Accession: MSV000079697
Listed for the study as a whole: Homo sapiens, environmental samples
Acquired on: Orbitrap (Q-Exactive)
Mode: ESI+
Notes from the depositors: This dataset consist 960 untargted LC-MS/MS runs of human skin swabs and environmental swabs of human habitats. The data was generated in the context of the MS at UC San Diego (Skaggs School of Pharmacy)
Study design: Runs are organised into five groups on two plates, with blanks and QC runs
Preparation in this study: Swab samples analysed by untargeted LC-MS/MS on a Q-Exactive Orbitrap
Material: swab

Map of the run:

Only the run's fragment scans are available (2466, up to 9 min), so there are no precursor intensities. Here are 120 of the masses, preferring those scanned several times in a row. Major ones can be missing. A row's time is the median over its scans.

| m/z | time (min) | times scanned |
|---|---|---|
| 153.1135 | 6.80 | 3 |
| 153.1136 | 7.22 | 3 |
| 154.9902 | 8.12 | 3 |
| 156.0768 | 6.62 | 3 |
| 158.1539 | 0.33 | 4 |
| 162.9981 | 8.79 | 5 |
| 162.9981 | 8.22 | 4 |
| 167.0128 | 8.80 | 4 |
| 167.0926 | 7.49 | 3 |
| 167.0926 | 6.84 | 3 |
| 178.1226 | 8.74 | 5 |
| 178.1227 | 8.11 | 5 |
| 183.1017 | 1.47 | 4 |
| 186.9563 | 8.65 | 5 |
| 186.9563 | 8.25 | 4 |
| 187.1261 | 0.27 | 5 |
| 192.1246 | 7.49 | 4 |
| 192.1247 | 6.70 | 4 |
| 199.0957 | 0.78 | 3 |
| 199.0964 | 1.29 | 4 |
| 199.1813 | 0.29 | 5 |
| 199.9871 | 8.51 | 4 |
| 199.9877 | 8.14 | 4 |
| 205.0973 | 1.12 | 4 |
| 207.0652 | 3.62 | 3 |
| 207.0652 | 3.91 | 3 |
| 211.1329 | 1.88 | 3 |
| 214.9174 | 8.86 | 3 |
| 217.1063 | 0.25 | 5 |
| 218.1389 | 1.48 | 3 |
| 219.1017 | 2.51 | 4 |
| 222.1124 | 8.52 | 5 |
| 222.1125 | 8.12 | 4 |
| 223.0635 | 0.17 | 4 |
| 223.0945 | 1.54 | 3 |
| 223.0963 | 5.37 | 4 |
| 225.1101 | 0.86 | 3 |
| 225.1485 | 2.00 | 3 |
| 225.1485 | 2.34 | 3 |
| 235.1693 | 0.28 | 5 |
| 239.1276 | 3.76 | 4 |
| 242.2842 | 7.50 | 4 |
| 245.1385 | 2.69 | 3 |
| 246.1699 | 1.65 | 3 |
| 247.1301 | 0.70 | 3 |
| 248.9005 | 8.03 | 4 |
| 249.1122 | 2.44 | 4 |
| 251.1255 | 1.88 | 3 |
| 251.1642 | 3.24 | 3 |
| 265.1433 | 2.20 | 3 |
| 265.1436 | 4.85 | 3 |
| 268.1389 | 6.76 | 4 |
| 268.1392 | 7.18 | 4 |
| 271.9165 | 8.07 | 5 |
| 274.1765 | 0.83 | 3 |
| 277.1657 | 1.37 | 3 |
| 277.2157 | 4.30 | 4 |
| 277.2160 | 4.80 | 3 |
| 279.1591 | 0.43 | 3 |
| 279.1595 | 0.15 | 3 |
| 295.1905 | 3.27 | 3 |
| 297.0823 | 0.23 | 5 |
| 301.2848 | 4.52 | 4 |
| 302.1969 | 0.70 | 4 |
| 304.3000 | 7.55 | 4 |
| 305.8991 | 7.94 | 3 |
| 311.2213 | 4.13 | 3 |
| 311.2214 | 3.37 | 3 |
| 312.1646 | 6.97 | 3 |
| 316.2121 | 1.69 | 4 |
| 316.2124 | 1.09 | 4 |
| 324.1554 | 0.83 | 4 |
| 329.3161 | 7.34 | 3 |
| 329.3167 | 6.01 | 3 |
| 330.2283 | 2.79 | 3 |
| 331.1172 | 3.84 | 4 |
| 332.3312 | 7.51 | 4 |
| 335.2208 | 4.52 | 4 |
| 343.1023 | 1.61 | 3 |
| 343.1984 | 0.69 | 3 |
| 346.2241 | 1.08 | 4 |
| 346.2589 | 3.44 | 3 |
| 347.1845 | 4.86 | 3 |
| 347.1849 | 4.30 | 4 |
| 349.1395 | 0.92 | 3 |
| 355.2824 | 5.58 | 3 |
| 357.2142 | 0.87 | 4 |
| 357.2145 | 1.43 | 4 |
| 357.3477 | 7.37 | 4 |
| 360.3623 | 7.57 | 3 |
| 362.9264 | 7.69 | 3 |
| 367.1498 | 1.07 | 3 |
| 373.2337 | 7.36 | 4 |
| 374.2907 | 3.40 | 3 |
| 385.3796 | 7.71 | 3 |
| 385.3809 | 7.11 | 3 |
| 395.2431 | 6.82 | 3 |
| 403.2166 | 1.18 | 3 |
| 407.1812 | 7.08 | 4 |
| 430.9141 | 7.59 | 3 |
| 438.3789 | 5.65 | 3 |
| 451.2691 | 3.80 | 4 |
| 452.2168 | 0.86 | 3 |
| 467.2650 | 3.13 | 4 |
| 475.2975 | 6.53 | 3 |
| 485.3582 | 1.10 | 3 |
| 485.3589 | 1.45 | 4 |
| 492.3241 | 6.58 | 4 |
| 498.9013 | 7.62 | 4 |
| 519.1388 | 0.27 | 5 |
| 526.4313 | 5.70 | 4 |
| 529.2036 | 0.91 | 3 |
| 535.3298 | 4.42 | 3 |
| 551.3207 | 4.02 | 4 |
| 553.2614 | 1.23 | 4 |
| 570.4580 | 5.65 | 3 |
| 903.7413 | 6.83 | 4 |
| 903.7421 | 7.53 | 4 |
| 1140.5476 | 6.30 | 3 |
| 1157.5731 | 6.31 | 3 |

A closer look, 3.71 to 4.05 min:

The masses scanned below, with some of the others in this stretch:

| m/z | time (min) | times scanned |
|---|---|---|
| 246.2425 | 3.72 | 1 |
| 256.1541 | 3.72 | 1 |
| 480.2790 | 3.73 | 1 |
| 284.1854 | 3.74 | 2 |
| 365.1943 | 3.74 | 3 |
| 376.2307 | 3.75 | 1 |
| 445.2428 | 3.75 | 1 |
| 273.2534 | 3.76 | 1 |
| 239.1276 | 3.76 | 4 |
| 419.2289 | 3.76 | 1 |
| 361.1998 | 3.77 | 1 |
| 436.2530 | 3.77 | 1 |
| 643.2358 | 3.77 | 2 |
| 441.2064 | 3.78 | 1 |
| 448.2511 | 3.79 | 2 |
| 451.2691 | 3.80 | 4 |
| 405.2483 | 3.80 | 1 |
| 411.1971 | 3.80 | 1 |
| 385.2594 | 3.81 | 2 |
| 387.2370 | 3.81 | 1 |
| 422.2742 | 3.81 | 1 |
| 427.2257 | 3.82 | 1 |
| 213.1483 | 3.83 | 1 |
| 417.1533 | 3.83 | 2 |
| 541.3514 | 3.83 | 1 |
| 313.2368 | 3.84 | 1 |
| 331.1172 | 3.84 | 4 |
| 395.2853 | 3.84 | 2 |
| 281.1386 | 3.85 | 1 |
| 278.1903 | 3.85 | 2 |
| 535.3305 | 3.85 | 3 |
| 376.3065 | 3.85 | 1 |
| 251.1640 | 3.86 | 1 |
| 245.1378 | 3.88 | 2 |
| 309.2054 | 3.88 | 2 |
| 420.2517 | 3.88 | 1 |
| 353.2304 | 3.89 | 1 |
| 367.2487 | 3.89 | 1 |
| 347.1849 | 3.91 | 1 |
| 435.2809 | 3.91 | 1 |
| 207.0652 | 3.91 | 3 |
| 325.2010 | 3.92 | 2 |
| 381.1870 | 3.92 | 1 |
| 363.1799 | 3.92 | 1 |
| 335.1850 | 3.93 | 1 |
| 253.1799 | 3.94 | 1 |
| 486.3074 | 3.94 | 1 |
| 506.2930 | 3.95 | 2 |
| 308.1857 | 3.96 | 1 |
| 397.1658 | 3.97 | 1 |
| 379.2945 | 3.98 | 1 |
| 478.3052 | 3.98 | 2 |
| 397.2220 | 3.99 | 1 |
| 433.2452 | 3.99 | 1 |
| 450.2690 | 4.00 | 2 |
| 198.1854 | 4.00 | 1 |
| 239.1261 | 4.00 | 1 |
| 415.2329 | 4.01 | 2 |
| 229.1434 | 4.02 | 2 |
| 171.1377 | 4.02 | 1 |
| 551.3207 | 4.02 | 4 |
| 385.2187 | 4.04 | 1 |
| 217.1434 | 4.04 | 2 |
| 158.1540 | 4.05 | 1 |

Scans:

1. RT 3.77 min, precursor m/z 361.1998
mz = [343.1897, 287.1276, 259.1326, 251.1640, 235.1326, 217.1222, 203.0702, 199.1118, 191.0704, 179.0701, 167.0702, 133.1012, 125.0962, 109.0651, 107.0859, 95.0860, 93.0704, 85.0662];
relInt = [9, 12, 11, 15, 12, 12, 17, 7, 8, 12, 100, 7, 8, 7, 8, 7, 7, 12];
Best ion formula, uncertain: C21H29O5+. This scan alone may not settle the call. Estimated probability 0.90.
Assigned peaks: 343.1897 C21H27O4+ (H2O lost) | 287.1276 C17H19O4+ (C4H10O lost) | 259.1326 C16H19O3+ | 251.1640 C15H23O3+ | 235.1326 C14H19O3+ | 217.1222 C14H17O2+ | 203.0702 C12H11O3+ | 199.1118 C14H15O+ | 191.0704 C11H11O3+ | 179.0701 C10H11O3+ | 167.0702 C9H11O3+ | 109.0651 C7H9O+ | 107.0859 C8H11+ | 95.0860 C7H11+ | 93.0704 C7H9+

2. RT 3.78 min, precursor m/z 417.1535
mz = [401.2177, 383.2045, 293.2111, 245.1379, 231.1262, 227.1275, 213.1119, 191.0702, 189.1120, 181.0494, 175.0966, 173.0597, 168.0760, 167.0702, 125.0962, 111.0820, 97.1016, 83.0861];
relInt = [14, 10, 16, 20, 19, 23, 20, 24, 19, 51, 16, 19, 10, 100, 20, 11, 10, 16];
Composition C22H25O8+; not identified further. Estimated probability 0.93.
Possible structures (probability): Ciwujiatone, COc1cc(C(=O)C2COC(c3cc(OC)c(O)c(OC)c3)C2CO)cc(OC)c1O as [M+H-H2O]+ (16%) | COc1cc(C2OCC3C(c4cc(OC)c5c(c4)OCO5)OCC23)cc(OC)c1O as [M+H]+ (4%) | not listed (80%)
Assigned peaks: 227.1275 C12H19O4+ | 213.1119 C11H17O4+ | 191.0702 C11H11O3+ | 189.1120 C9H17O4+ | 181.0494 C9H9O4+ | 175.0966 C8H15O4+ | 173.0597 C11H9O2+ | 167.0702 C9H11O3+ | 97.1016 C7H13+ | 83.0861 C6H11+

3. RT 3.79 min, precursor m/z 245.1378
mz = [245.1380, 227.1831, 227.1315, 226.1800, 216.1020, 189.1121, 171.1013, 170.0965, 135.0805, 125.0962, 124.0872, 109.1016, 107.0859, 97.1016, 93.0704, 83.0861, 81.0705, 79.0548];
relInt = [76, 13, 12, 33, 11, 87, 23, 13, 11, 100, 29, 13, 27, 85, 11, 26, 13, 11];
Best ion formula, uncertain: C12H21O5+. Estimated probability 0.67.
Assigned peaks: 245.1380 precursor | 189.1121 C9H17O4+ (C3H4O lost) | 171.1013 C9H15O3+ (C3H6O2 lost) | 109.1016 C8H13+ | 107.0859 C8H11+ | 97.1016 C7H13+ | 93.0704 C7H9+ | 83.0861 C6H11+ | 81.0705 C6H9+ | 79.0548 C6H7+

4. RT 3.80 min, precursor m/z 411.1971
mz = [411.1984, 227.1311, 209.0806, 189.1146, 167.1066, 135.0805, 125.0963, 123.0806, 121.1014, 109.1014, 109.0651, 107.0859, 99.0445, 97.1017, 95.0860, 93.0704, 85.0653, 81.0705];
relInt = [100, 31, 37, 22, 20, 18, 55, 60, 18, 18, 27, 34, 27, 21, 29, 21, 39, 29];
Formula candidates: C16H31N2O10+, score 0.63. Assuming C16H31N2O10+: fragments: 209.0806 C11H13O4+, 167.1066 C10H15O2+, 109.1014 C8H13+, 109.0651 C7H9O+, 107.0859 C8H11+, 99.0445 C5H7O2+, 97.1017 C7H13+, 95.0860 C7H11+, 93.0704 C7H9+, 85.0653 C5H9O+, 81.0705 C6H9+.

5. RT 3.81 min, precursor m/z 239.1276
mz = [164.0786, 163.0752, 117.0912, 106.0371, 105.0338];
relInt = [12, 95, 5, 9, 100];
Likely formula C13H18O4 ([M+H]+, ion C13H19O4+). Estimated probability 0.97. Likely class: Benzene and substituted derivatives.
Assigned peaks: 163.0752 C10H11O2+ (C3H8O2 lost) | 117.0912 C6H13O2+ | 105.0338 C7H5O+

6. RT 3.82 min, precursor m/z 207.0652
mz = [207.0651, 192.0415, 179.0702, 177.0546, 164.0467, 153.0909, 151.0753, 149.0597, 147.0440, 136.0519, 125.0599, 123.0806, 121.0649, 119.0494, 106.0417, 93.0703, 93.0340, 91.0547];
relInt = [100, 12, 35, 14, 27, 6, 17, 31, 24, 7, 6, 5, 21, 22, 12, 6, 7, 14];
Composition C11H11O4+; not identified further. Estimated probability 1.00.
Possible structures (probability): 4-(hydroxymethyl)-5,7-dimethoxy-3H-2-benzofuran-1-one, COc1cc(OC)c2c(c1CO)COC2=O as [M+H-H2O]+ (7%) | 5,7-dimethoxy-1-benzofuran-2-carbaldehyde, COc1cc(OC)c2oc(C=O)cc2c1 as [M+H]+ (4%) | not listed (89%)
Assigned peaks: 207.0651 precursor | 192.0415 C10H8O4+• | 179.0702 C10H11O3+ (CO lost) | 177.0546 C10H9O3+ (CH2O lost) | 164.0467 C9H8O3+• | 151.0753 C9H11O2+ (C2O2 lost) | 149.0597 C9H9O2+ (C2H2O2 lost) | 147.0440 C9H7O2+ (C2H4O2 lost) | 136.0519 C8H8O2+• | 125.0599 C7H9O2+ (C4H2O2 lost) | 121.0649 C8H9O+ (C3H2O3 lost) | 119.0494 C8H7O+ (C3H4O3 lost) | 106.0417 C7H6O+• | 93.0703 C7H9+ | 93.0340 C6H5O+ | 91.0547 C7H7+

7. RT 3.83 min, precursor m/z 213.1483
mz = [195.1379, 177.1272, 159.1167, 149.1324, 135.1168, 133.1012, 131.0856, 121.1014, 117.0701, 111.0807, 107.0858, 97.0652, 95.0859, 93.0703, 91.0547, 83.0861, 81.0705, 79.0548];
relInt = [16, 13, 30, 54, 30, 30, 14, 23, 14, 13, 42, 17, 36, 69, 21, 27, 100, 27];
Composition C12H21O3+; not identified further. Estimated probability 1.00.
Assigned peaks: 195.1379 C12H19O2+ (H2O lost) | 177.1272 C12H17O+ (2 H2O lost) | 159.1167 C12H15+ (3 H2O lost) | 149.1324 C11H17+ (CH2O2 + H2O lost) | 135.1168 C10H15+ (C2H6O3 lost) | 131.0856 C10H11+ | 117.0701 C9H9+ | 111.0807 C7H11O+ | 107.0858 C8H11+ | 97.0652 C6H9O+ | 95.0859 C7H11+ | 93.0703 C7H9+ | 91.0547 C7H7+ | 83.0861 C6H11+ | 81.0705 C6H9+ | 79.0548 C6H7+

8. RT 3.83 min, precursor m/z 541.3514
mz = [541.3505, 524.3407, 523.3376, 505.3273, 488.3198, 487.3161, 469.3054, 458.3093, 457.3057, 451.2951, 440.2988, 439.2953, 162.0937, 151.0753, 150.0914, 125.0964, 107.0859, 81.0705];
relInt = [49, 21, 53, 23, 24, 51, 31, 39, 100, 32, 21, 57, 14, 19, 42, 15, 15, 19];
By mass alone: 150.0914 C9H12NO+, 107.0859 C8H11+, 81.0705 C6H9+.

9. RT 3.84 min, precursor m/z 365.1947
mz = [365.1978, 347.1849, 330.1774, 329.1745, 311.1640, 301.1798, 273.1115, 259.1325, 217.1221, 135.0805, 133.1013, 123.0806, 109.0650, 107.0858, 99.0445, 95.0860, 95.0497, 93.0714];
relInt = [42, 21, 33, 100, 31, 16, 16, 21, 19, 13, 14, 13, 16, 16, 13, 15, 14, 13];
Best ion formula, uncertain: C20H29O6+. This scan alone may not settle the call. Estimated probability 0.73.
Assigned peaks: 365.1978 precursor | 347.1849 C20H27O5+ (H2O lost) | 329.1745 C20H25O4+ (2 H2O lost) | 311.1640 C20H23O3+ (3 H2O lost) | 301.1798 C19H25O3+ (CH2O2 + H2O lost) | 259.1325 C16H19O3+ | 217.1221 C14H17O2+ | 109.0650 C7H9O+ | 107.0858 C8H11+ | 99.0445 C5H7O2+ | 95.0860 C7H11+ | 95.0497 C6H7O+

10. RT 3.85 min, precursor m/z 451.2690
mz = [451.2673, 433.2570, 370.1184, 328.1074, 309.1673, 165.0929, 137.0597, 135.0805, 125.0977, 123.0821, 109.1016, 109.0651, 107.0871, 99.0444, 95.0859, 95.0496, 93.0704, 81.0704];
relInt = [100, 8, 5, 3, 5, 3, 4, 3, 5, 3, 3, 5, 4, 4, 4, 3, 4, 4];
By mass alone: 109.1016 C8H13+, 109.0651 C7H9O+, 99.0444 C5H7O2+, 95.0859 C7H11+, 95.0496 C6H7O+, 93.0704 C7H9+, 81.0704 C6H9+.

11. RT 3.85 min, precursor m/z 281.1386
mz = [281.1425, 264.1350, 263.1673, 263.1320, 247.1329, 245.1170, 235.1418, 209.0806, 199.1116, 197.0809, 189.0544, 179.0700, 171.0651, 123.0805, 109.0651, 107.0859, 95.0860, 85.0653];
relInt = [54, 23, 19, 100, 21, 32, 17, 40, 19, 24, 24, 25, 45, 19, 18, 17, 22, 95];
Losses from the precursor: 2 H2O to 245.1170. By mass alone: 109.0651 C7H9O+, 107.0859 C8H11+, 95.0860 C7H11+, 85.0653 C5H9O+.

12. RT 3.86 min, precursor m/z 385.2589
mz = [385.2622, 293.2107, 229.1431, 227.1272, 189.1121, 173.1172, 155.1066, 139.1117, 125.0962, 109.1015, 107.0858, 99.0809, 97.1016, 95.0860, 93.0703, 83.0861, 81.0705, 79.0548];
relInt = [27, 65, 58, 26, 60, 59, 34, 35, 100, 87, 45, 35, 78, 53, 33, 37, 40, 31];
Best ion formula, uncertain: C21H37O6+. Estimated probability 0.74.
Assigned peaks: 385.2622 precursor | 293.2107 C18H29O3+ (C3H8O3 lost) | 229.1431 C12H21O4+ | 227.1272 C12H19O4+ | 189.1121 C9H17O4+ | 173.1172 C9H17O3+ | 155.1066 C9H15O2+ | 139.1117 C9H15O+ | 109.1015 C8H13+ | 107.0858 C8H11+ | 99.0809 C6H11O+ | 97.1016 C7H13+ | 95.0860 C7H11+ | 93.0703 C7H9+ | 83.0861 C6H11+ | 81.0705 C6H9+ | 79.0548 C6H7+

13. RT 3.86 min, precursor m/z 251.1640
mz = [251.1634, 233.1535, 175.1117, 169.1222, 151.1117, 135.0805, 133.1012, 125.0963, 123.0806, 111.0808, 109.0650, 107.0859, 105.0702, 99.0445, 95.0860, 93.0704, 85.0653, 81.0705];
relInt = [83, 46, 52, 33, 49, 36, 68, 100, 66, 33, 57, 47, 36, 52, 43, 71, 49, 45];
Composition C15H23O3+; not identified further. Estimated probability 1.00.
Assigned peaks: 251.1634 precursor | 233.1535 C15H21O2+ (H2O lost) | 175.1117 C12H15O+ (C3H8O2 lost) | 169.1222 C10H17O2+ (C5H6O lost) | 151.1117 C10H15O+ | 111.0808 C7H11O+ | 109.0650 C7H9O+ | 107.0859 C8H11+ | 105.0702 C8H9+ | 99.0445 C5H7O2+ | 95.0860 C7H11+ | 93.0704 C7H9+ | 85.0653 C5H9O+ | 81.0705 C6H9+

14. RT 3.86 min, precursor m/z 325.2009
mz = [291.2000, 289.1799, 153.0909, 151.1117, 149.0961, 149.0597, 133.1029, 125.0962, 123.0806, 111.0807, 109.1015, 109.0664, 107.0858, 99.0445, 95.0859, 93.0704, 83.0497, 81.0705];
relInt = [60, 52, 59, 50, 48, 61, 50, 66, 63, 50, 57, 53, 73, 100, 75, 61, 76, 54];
Likely formula C18H28O5 ([M+H]+, ion C18H29O5+). Estimated probability 0.88.
Possible structures for C18H28O5 [M+H]+ (probability): Hymeglusin, CC(=CC(=O)O)C=C(C)CC(C)CCCCC1OC(=O)C1CO (9%) | CC12CC3OCCCC3OC1CC1OC3CCCOC3CC1O2 (5%) | not listed (86%)
Assigned peaks: 289.1799 C18H25O3+ (2 H2O lost) | 153.0909 C9H13O2+ | 151.1117 C10H15O+ | 149.0961 C10H13O+ | 149.0597 C9H9O2+ | 111.0807 C7H11O+ | 109.1015 C8H13+ | 107.0858 C8H11+ | 99.0445 C5H7O2+ | 95.0859 C7H11+ | 93.0704 C7H9+ | 83.0497 C5H7O+ | 81.0705 C6H9+

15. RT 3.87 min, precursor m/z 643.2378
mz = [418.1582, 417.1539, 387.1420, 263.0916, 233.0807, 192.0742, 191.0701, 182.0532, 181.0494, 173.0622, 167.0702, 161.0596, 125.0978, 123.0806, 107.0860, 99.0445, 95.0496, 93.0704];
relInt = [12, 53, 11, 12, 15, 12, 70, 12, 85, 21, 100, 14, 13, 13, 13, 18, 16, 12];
Likely formula C33H38O13 ([M+H]+, ion C33H39O13+). Estimated probability 0.88. Likely class: Furanoid lignans.
Assigned peaks: 417.1539 C22H25O8+ | 263.0916 C14H15O5+ | 233.0807 C13H13O4+ | 191.0701 C11H11O3+ | 181.0494 C9H9O4+ | 167.0702 C9H11O3+ | 161.0596 C10H9O2+ | 107.0860 C8H11+ | 99.0445 C5H7O2+ | 95.0496 C6H7O+ | 93.0704 C7H9+

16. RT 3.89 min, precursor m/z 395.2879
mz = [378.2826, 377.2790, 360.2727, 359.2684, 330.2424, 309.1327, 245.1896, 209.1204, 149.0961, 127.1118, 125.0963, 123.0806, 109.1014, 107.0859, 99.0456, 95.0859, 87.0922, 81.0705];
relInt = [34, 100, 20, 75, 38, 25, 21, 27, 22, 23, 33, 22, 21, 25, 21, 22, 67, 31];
By mass alone: 149.0961 C10H13O+, 127.1118 C8H15O+, 109.1014 C8H13+, 107.0859 C8H11+, 95.0859 C7H11+, 87.0922 C4H11N2+, 81.0705 C6H9+. Formula candidates: C20H40N2NaO4+, score 0.11.

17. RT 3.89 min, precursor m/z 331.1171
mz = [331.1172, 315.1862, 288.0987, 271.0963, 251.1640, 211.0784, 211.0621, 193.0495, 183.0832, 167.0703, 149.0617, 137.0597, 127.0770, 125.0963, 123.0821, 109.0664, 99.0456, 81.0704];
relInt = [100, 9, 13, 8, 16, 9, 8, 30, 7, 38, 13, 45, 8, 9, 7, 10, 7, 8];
Composition C18H19O6+; not identified further. Estimated probability 0.97.
Assigned peaks: 331.1172 precursor | 288.0987 C16H16O5+• | 271.0963 C16H15O4+ (C2H4O2 lost) | 193.0495 C10H9O4+ | 167.0703 C9H11O3+ | 137.0597 C8H9O2+ | 81.0704 C6H9+

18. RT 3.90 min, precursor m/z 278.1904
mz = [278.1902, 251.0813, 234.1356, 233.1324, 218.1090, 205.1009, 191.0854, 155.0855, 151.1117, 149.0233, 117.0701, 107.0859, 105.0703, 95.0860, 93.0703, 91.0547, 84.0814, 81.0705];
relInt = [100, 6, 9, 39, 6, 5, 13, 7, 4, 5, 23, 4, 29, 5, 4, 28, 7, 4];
Formula C20H23N, ion [M+H]+. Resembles Amitriptyline (CN(C)CCC=C1c2ccccc2CCc2ccccc21) but not peak for peak; possibly an isomer.
Assigned peaks: 278.1902 precursor | 233.1324 C18H17+ (C2H7N lost) | 218.1090 C17H14+• | 205.1009 C16H13+ (C4H11N lost) | 191.0854 C15H11+ (C5H13N lost) | 155.0855 C12H11+ | 117.0701 C9H9+ | 105.0703 C8H9+ | 91.0547 C7H7+ | 84.0814 C5H10N+

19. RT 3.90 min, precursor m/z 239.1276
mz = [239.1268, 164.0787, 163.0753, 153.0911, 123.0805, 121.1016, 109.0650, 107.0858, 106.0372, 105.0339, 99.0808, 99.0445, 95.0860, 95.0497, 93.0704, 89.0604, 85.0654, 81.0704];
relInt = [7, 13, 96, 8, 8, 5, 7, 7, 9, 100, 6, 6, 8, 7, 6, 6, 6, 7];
Likely formula C13H18O4 ([M+H]+, ion C13H19O4+). Estimated probability 0.91. Likely class: Benzene and substituted derivatives.
Assigned peaks: 239.1268 precursor | 163.0753 C10H11O2+ (C3H8O2 lost) | 153.0911 C9H13O2+ (C4H6O2 lost) | 109.0650 C7H9O+ | 107.0858 C8H11+ | 105.0339 C7H5O+ | 99.0808 C6H11O+ | 99.0445 C5H7O2+ | 95.0860 C7H11+ | 95.0497 C6H7O+ | 93.0704 C7H9+ | 89.0604 C4H9O2+ | 85.0654 C5H9O+ | 81.0704 C6H9+

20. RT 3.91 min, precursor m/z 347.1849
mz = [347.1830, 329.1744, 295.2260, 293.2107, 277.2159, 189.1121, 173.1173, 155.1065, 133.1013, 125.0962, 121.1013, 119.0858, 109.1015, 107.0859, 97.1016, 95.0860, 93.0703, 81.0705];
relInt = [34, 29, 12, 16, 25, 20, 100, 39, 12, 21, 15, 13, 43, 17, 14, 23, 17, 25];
Best ion formula, uncertain: C18H28NaO5+. Estimated probability 0.59.
Assigned peaks: 347.1830 precursor | 189.1121 C9H17O4+ | 173.1173 C9H17O3+ | 155.1065 C9H15O2+ | 119.0858 C9H11+ | 109.1015 C8H13+ | 107.0859 C8H11+ | 97.1016 C7H13+ | 95.0860 C7H11+ | 93.0703 C7H9+ | 81.0705 C6H9+

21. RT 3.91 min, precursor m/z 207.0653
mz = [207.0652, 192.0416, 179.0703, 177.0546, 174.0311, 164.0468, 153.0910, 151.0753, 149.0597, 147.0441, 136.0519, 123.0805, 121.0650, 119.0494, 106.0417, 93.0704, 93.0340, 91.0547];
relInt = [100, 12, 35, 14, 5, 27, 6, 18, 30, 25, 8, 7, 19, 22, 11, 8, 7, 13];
Composition C11H11O4+; not identified further. Estimated probability 1.00.
Possible structures (probability): 4-(hydroxymethyl)-5,7-dimethoxy-3H-2-benzofuran-1-one, COc1cc(OC)c2c(c1CO)COC2=O as [M+H-H2O]+ (7%) | 5,7-dimethoxy-1-benzofuran-2-carbaldehyde, COc1cc(OC)c2oc(C=O)cc2c1 as [M+H]+ (4%) | not listed (89%)
Assigned peaks: 207.0652 precursor | 192.0416 C10H8O4+• | 179.0703 C10H11O3+ (CO lost) | 177.0546 C10H9O3+ (CH2O lost) | 174.0311 C10H6O3+• | 164.0468 C9H8O3+• | 151.0753 C9H11O2+ (C2O2 lost) | 149.0597 C9H9O2+ (C2H2O2 lost) | 147.0441 C9H7O2+ (C2H4O2 lost) | 136.0519 C8H8O2+• | 121.0650 C8H9O+ (C3H2O3 lost) | 119.0494 C8H7O+ (C3H4O3 lost) | 106.0417 C7H6O+• | 93.0704 C7H9+ | 93.0340 C6H5O+ | 91.0547 C7H7+

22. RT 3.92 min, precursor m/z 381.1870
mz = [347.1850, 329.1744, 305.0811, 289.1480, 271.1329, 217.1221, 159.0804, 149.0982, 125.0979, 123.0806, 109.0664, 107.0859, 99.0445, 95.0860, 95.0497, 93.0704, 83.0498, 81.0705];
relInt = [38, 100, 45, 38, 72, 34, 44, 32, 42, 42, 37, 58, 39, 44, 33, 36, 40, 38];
By mass alone: 107.0859 C8H11+, 99.0445 C5H7O2+, 95.0860 C7H11+, 95.0497 C6H7O+, 93.0704 C7H9+, 83.0498 C5H7O+, 81.0705 C6H9+.

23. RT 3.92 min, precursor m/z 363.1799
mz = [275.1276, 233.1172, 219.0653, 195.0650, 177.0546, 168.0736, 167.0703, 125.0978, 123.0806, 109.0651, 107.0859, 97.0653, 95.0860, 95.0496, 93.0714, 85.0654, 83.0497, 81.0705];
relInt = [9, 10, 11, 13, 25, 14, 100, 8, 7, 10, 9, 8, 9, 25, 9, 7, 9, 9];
Best ion formula, uncertain: C20H27O6+. This spectrum alone may not be enough to confirm it. Estimated probability 0.59.
Assigned peaks: 275.1276 C16H19O4+ (C4H8O2 lost) | 233.1172 C14H17O3+ | 219.0653 C12H11O4+ | 195.0650 C10H11O4+ | 177.0546 C10H9O3+ | 167.0703 C9H11O3+ | 109.0651 C7H9O+ | 107.0859 C8H11+ | 97.0653 C6H9O+ | 95.0860 C7H11+ | 95.0496 C6H7O+ | 85.0654 C5H9O+ | 83.0497 C5H7O+ | 81.0705 C6H9+

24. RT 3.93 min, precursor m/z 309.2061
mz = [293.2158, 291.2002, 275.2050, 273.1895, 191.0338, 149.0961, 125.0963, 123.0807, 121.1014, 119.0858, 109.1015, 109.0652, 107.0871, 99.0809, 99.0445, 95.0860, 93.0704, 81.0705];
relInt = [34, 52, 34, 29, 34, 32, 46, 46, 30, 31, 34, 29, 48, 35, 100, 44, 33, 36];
Composition C18H29O4+; not identified further. Estimated probability 1.00.
Assigned peaks: 149.0961 C10H13O+ | 119.0858 C9H11+ | 109.1015 C8H13+ | 109.0652 C7H9O+ | 99.0809 C6H11O+ | 99.0445 C5H7O2+ | 95.0860 C7H11+ | 93.0704 C7H9+ | 81.0705 C6H9+

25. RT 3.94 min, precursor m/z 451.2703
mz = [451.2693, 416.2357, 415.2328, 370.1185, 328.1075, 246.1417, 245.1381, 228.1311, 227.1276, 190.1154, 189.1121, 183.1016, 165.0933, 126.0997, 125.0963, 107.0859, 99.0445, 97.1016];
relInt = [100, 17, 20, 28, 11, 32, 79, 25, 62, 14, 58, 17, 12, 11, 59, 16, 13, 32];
By mass alone: 107.0859 C8H11+, 99.0445 C5H7O2+, 97.1016 C7H13+.

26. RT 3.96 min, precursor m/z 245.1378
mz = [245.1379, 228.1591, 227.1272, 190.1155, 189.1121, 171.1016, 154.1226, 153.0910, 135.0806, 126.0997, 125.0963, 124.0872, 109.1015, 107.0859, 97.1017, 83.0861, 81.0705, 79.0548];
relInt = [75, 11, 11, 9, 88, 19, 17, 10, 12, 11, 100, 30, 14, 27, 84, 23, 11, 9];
Composition C12H21O5+; not identified further. Estimated probability 0.99.
Assigned peaks: 245.1379 precursor | 227.1272 C12H19O4+ (H2O lost) | 189.1121 C9H17O4+ (C3H4O lost) | 171.1016 C9H15O3+ (C3H6O2 lost) | 153.0910 C9H13O2+ (C3H8O3 lost) | 109.1015 C8H13+ | 107.0859 C8H11+ | 97.1017 C7H13+ | 83.0861 C6H11+ | 81.0705 C6H9+ | 79.0548 C6H7+

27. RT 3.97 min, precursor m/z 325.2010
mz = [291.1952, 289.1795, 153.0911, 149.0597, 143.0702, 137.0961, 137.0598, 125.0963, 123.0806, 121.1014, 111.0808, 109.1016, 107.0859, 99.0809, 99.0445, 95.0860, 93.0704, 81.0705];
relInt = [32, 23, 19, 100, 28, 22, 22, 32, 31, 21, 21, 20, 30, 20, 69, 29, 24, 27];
Likely formula C18H28O5 ([M+H]+, ion C18H29O5+). Estimated probability 0.87.
Possible structures for C18H28O5 [M+H]+ (probability): Hymeglusin, CC(=CC(=O)O)C=C(C)CC(C)CCCCC1OC(=O)C1CO (9%) | CC12CC3OCCCC3OC1CC1OC3CCCOC3CC1O2 (5%) | not listed (86%)
Assigned peaks: 289.1795 C18H25O3+ (2 H2O lost) | 153.0911 C9H13O2+ | 149.0597 C9H9O2+ | 143.0702 C7H11O3+ | 137.0961 C9H13O+ | 137.0598 C8H9O2+ | 111.0808 C7H11O+ | 109.1016 C8H13+ | 107.0859 C8H11+ | 99.0809 C6H11O+ | 99.0445 C5H7O2+ | 95.0860 C7H11+ | 93.0704 C7H9+ | 81.0705 C6H9+

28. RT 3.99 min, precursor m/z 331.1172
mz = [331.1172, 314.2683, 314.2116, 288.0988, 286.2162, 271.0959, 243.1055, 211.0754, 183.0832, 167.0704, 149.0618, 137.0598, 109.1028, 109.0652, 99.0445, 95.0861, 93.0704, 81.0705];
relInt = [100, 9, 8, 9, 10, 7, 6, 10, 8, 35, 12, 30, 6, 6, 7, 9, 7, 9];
Likely formula C18H18O6 ([M+H]+, ion C18H19O6+). Estimated probability 0.79.
Assigned peaks: 331.1172 precursor | 288.0988 C16H16O5+• | 271.0959 C16H15O4+ (C2H4O2 lost) | 211.0754 C14H11O2+ | 167.0704 C9H11O3+ | 137.0598 C8H9O2+ | 109.0652 C7H9O+ | 99.0445 C5H7O2+ | 95.0861 C7H11+ | 93.0704 C7H9+ | 81.0705 C6H9+

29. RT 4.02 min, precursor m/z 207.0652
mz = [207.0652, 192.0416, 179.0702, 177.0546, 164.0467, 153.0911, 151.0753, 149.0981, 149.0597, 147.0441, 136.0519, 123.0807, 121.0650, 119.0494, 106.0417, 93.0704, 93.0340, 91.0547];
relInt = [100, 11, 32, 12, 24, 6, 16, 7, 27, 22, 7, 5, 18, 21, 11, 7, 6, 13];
Composition C11H11O4+; not identified further. Estimated probability 1.00.
Assigned peaks: 207.0652 precursor | 192.0416 C10H8O4+• | 179.0702 C10H11O3+ (CO lost) | 177.0546 C10H9O3+ (CH2O lost) | 164.0467 C9H8O3+• | 151.0753 C9H11O2+ (C2O2 lost) | 149.0597 C9H9O2+ (C2H2O2 lost) | 147.0441 C9H7O2+ (C2H4O2 lost) | 136.0519 C8H8O2+• | 121.0650 C8H9O+ (C3H2O3 lost) | 119.0494 C8H7O+ (C3H4O3 lost) | 106.0417 C7H6O+• | 93.0704 C7H9+ | 93.0340 C6H5O+ | 91.0547 C7H7+

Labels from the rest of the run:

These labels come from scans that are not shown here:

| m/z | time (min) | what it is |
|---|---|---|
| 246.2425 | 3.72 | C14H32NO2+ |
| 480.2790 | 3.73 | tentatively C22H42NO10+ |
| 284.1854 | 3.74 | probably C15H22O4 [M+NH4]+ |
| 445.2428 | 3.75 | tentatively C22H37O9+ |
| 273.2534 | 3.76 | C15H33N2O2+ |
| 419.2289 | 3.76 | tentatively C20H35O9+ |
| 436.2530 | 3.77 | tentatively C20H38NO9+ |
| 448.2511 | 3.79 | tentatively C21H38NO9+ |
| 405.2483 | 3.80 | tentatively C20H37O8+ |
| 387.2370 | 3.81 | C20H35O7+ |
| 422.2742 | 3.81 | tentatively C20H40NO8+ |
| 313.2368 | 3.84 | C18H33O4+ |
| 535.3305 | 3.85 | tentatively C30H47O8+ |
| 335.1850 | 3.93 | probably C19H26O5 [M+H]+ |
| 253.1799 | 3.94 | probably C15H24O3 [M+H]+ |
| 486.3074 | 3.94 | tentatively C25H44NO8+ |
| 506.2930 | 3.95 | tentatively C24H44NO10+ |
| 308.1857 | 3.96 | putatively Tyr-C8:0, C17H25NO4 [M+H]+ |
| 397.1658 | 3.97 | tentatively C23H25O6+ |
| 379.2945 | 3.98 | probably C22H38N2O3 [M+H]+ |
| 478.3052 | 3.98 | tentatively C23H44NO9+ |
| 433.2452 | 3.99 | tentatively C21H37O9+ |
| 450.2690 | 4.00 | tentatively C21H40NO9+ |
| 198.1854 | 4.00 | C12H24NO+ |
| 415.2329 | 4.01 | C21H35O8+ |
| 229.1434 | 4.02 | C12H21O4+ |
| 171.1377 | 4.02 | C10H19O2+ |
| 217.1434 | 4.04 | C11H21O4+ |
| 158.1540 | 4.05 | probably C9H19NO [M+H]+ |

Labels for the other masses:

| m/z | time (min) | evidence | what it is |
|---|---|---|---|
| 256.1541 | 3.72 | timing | probably [M+NH4]+ of the molecule that gives 239.1276 (C13H18O4) |
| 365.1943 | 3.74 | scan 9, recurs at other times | tentatively C20H29O6+ (perhaps background, or a peak's tail) |
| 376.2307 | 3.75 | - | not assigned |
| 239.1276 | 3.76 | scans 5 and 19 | probably C13H18O4 [M+H]+ |
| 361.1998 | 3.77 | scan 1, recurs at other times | tentatively C21H29O5+ (perhaps background, or a peak's tail) |
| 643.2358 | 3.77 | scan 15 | probably C33H38O13 [M+H]+ |
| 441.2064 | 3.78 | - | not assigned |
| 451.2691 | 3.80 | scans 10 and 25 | not assigned |
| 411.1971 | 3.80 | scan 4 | not assigned |
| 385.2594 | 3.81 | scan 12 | tentatively C21H37O6+ |
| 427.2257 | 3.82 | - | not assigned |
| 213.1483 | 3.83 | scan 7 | C12H21O3+ |
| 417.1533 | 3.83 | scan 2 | C22H25O8+ |
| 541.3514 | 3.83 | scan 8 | not assigned |
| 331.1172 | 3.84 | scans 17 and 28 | probably C18H18O6 [M+H]+ |
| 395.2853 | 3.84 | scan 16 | not assigned |
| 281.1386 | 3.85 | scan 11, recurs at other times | not assigned (perhaps background, or a peak's tail) |
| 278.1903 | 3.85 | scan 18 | tentatively Amitriptyline or an isomer, C20H23N [M+H]+ |
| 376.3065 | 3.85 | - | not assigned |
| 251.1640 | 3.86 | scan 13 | C15H23O3+ |
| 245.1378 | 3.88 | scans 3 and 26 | tentatively C12H21O5+ |
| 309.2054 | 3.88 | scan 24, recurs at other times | C18H29O4+ (perhaps background, or a peak's tail) |
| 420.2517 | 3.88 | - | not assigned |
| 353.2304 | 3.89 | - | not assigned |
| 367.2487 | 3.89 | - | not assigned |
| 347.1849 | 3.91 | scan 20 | tentatively C18H28NaO5+ |
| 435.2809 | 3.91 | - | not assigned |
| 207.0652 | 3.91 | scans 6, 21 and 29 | C11H11O4+ |
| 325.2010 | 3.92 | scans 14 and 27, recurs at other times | probably C18H28O5 [M+H]+ (perhaps background, or a peak's tail) |
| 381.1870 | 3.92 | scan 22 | not assigned |
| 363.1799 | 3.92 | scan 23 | tentatively C20H27O6+ |
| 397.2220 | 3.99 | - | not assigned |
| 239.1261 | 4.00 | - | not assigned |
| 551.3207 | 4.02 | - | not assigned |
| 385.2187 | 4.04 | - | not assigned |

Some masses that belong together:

- At 3.76 min, 2 masses probably come from one molecule, C13H18O4: 239.1276 [M+H]+ and 256.1541 [M+NH4]+.